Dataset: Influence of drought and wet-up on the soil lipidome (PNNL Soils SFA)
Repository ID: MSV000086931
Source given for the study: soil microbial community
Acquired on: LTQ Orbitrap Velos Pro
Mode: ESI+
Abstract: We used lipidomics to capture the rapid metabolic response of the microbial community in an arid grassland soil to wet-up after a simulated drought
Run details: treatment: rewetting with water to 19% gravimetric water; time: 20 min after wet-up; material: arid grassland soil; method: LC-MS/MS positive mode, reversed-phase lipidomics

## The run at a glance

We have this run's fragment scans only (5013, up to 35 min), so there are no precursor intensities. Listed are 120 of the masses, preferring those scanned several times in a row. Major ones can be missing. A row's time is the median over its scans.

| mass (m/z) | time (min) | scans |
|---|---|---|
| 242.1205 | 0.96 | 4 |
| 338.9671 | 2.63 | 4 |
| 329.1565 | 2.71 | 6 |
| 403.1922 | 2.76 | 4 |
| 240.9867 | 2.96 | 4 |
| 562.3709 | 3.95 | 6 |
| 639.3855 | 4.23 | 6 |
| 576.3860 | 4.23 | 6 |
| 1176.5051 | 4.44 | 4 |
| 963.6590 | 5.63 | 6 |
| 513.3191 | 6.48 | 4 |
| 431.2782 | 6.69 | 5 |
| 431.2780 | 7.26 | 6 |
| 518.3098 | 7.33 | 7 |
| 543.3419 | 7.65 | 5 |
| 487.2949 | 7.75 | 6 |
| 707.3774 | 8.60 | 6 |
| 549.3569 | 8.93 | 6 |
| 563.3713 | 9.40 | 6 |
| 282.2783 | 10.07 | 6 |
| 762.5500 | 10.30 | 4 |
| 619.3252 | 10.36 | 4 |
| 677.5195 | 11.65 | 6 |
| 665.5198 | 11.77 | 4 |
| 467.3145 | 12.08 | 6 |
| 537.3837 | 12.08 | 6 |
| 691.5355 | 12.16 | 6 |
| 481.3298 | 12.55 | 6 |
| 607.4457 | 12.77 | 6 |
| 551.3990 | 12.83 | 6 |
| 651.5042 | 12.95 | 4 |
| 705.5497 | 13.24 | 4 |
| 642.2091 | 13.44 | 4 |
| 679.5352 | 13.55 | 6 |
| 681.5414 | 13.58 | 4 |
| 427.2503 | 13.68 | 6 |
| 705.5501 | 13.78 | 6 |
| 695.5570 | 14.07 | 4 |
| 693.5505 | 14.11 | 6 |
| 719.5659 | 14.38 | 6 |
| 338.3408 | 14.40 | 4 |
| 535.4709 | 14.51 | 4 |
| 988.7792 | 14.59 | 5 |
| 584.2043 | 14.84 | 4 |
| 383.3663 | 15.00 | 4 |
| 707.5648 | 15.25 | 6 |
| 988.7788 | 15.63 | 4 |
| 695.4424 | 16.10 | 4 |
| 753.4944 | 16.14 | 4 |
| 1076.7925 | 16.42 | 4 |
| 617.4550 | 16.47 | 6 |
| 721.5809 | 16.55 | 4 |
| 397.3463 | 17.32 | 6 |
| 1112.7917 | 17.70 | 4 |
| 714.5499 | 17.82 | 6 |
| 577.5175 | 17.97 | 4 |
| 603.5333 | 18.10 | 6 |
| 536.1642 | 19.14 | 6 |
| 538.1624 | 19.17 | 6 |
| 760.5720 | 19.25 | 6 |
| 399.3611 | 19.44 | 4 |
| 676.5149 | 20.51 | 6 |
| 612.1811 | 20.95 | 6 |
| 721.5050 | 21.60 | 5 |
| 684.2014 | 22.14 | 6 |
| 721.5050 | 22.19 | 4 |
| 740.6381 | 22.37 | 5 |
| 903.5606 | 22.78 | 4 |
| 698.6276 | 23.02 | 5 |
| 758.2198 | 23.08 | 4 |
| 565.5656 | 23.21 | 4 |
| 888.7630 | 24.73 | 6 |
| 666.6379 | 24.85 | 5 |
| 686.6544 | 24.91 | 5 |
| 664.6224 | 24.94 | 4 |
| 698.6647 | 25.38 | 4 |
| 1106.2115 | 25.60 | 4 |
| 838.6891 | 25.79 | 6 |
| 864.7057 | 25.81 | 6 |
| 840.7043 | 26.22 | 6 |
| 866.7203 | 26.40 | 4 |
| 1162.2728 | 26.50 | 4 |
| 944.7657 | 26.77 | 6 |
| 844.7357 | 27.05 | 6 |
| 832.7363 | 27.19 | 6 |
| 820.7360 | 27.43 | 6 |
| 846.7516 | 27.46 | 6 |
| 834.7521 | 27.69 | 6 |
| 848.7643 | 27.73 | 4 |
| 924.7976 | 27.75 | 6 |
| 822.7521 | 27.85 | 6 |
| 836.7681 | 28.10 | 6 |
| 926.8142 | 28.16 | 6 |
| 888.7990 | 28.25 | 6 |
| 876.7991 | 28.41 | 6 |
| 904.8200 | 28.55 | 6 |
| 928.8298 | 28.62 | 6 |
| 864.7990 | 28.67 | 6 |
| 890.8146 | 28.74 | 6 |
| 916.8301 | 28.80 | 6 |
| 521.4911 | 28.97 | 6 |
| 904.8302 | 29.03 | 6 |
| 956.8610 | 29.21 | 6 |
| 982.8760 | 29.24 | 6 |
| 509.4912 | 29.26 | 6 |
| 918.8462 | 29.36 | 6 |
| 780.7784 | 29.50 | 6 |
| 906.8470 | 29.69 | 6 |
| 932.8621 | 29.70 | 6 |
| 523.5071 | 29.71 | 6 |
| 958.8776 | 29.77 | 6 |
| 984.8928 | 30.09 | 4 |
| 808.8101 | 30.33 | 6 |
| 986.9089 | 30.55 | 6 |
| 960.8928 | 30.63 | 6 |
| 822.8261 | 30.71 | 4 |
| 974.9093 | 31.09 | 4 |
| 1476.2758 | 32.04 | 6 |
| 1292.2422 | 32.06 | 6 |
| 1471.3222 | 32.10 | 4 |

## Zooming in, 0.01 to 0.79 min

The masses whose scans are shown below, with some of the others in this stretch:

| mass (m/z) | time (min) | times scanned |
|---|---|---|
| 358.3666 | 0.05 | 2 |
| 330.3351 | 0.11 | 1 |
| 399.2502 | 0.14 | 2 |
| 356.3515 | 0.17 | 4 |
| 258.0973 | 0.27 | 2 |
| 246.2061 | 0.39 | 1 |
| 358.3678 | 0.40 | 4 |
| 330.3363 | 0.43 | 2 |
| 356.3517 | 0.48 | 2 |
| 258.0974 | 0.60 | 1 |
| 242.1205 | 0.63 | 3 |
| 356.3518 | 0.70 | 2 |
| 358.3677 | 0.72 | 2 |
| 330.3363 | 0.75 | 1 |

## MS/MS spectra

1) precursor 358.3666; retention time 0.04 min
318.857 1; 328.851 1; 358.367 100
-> Best ion formula, uncertain: C22H48NO2+. This scan alone may not settle the call.

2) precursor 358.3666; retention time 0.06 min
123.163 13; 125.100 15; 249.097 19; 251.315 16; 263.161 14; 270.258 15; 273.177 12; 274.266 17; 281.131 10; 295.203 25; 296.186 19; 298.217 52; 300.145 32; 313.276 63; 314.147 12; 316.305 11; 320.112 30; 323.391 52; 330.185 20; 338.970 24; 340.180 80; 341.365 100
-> Best ion formula, uncertain: C22H48NO2+. Some main peaks are unassigned, so the spectrum may be mixed.

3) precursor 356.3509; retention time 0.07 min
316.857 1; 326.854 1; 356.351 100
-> Best ion formula, uncertain: C22H46NO2+. This scan alone may not settle the call.

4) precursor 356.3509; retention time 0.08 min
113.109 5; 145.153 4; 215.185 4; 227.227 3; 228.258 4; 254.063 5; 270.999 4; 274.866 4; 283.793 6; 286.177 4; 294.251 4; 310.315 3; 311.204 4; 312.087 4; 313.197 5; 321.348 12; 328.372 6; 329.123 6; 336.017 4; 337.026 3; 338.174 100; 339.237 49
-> Best ion formula, uncertain: C22H46NO2+. Some main peaks are unassigned, so the spectrum may be mixed.

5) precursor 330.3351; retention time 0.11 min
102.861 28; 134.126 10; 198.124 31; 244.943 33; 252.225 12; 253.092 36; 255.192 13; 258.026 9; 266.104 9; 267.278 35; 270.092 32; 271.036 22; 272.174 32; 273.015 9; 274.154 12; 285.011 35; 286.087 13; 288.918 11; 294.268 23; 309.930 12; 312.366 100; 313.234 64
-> Best ion formula, uncertain: C20H44NO2+. Some main peaks are unassigned, so the spectrum may be mixed.

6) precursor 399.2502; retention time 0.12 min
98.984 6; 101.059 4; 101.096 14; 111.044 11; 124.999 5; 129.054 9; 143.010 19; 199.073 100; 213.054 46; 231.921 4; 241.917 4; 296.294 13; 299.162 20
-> Likely Tri(butoxyethyl)phosphate, CCCCOCCOP(=O)(OCCOCCCC)OCCOCCCC (C18H39O7P, [M+H]+). Estimated probability 0.88.
Possible structures for C18H39O7P [M+H]+ (probability):
Tri(butoxyethyl)phosphate, CCCCOCCOP(=O)(OCCOCCCC)OCCOCCCC, p=88%
none of these, p=12%
Peaks:
m/z 98.984 H4O4P+
m/z 101.096 C6H13O+ (piece *CCOCCCC)
m/z 111.044 C6H7O2+
m/z 124.999 C2H6O4P+
m/z 129.054 C6H9O3+
m/z 143.010 C2H8O5P+
m/z 199.073 C6H16O5P+
m/z 299.162 C12H28O6P+ (piece *OP(=O)(OCCOCCCC)OCCOCCCC)

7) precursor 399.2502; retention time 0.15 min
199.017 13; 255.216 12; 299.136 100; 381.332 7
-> The ion is C18H40O7P+. This scan alone may not settle the call. Some main peaks are unassigned, so the spectrum may be mixed.

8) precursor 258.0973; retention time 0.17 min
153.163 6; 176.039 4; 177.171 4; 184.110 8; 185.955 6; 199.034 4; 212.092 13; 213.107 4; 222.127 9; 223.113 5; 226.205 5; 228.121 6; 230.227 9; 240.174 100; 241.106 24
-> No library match. No formula scored well. Neutral losses: CH2O2 to 212.092.

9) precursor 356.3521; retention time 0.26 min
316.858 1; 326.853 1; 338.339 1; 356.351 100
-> Best ion formula, uncertain: C22H46NO2+.

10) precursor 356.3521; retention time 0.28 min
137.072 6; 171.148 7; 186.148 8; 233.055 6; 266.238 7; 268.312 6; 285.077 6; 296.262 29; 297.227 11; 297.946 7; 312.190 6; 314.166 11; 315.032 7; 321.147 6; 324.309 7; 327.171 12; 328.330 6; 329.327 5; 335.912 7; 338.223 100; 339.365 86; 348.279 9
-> Best ion formula, uncertain: C22H46NO2+. This scan alone may not settle the call. Some main peaks are unassigned, so the spectrum may be mixed.

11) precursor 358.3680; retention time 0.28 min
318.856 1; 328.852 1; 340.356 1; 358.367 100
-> Best ion formula, uncertain: C22H48NO2+.

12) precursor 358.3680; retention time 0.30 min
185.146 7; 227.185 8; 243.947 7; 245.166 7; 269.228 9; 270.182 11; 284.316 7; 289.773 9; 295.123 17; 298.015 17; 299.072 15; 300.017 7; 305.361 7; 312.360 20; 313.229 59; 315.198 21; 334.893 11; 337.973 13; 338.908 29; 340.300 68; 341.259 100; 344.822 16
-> Best ion formula, uncertain: C22H48NO2+. This scan alone may not settle the call. Some main peaks are unassigned, so the spectrum may be mixed.

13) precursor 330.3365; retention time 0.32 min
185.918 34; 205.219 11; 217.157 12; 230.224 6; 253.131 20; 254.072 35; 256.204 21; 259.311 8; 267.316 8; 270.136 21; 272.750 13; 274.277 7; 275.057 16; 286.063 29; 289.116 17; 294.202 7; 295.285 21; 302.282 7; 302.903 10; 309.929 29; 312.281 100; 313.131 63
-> Best ion formula, uncertain: C20H44NO2+. Some main peaks are unassigned, so the spectrum may be mixed.

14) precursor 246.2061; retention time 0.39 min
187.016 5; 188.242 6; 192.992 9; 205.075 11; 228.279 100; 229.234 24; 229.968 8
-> Best ion formula, uncertain: C13H28NO3+. Some main peaks are unassigned, so the spectrum may be mixed.

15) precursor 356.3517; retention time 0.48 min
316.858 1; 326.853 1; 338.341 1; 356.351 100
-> The ion is C22H46NO2+.

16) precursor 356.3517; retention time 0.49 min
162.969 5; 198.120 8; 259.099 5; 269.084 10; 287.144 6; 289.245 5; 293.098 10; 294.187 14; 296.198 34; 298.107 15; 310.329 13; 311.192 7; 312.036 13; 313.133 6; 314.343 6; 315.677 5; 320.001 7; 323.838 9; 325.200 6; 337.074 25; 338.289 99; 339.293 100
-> Best ion formula, uncertain: C22H46NO2+. Some main peaks are unassigned, so the spectrum may be mixed.

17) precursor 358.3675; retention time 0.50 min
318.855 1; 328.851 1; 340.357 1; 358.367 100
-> Best ion formula, uncertain: C22H48NO2+.

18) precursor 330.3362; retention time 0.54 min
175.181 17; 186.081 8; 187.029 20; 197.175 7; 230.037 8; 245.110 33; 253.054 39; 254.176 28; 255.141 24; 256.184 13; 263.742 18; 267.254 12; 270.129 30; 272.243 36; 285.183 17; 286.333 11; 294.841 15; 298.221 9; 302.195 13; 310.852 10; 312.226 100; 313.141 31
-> Best ion formula, uncertain: C20H44NO2+. Some main peaks are unassigned, so the spectrum may be mixed.

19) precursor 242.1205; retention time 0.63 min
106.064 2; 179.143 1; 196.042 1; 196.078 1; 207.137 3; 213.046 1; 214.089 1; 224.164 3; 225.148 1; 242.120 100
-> Best ion formula, uncertain: C12H20NO2S+. The call may need more than this one scan.

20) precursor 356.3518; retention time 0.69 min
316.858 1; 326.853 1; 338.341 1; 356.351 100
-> The ion is C22H46NO2+.

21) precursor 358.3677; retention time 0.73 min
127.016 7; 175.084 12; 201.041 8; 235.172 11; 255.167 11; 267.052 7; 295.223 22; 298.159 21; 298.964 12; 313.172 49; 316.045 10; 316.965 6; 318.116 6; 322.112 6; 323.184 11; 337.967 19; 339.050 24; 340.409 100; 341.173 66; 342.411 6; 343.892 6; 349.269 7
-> Best ion formula, uncertain: C22H48NO2+. Some main peaks are unassigned, so the spectrum may be mixed.

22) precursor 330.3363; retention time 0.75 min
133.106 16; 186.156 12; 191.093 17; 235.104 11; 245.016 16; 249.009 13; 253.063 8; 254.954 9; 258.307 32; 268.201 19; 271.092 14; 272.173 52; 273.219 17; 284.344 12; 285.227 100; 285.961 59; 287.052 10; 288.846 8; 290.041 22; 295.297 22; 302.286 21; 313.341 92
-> Best ion formula, uncertain: C20H44NO2+. Some main peaks are unassigned, so the spectrum may be mixed.

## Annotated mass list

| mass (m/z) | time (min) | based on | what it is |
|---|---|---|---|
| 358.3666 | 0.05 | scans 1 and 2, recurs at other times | tentatively C22H48NO2+ (perhaps background, or a peak's tail) |
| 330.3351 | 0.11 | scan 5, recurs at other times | tentatively C20H44NO2+ (the spectrum may be mixed) (perhaps background, or a peak's tail) |
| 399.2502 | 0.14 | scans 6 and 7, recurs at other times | likely Tri(butoxyethyl)phosphate, C18H39O7P [M+H]+, usually a lab contaminant (perhaps background, or a peak's tail) |
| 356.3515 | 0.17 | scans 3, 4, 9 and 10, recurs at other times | tentatively C22H46NO2+ (perhaps background, or a peak's tail) |
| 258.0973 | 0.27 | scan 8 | no label |
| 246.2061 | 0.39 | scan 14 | tentatively C13H28NO3+ (the spectrum may be mixed) |
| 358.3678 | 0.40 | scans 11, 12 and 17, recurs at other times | tentatively C22H48NO2+ (perhaps background, or a peak's tail) |
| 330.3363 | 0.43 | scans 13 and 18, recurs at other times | tentatively C20H44NO2+ (the spectrum may be mixed) (perhaps background, or a peak's tail) |
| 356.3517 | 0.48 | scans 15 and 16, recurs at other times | probably C22H46NO2+ (perhaps background, or a peak's tail) |
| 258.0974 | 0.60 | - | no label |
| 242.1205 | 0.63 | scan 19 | tentatively C12H20NO2S+ |
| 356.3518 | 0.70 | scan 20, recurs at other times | probably C22H46NO2+ (perhaps background, or a peak's tail) |
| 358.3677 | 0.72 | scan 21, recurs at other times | tentatively C22H48NO2+ (the spectrum may be mixed) (perhaps background, or a peak's tail) |
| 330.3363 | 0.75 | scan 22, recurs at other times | tentatively C20H44NO2+ (the spectrum may be mixed) (perhaps background, or a peak's tail) |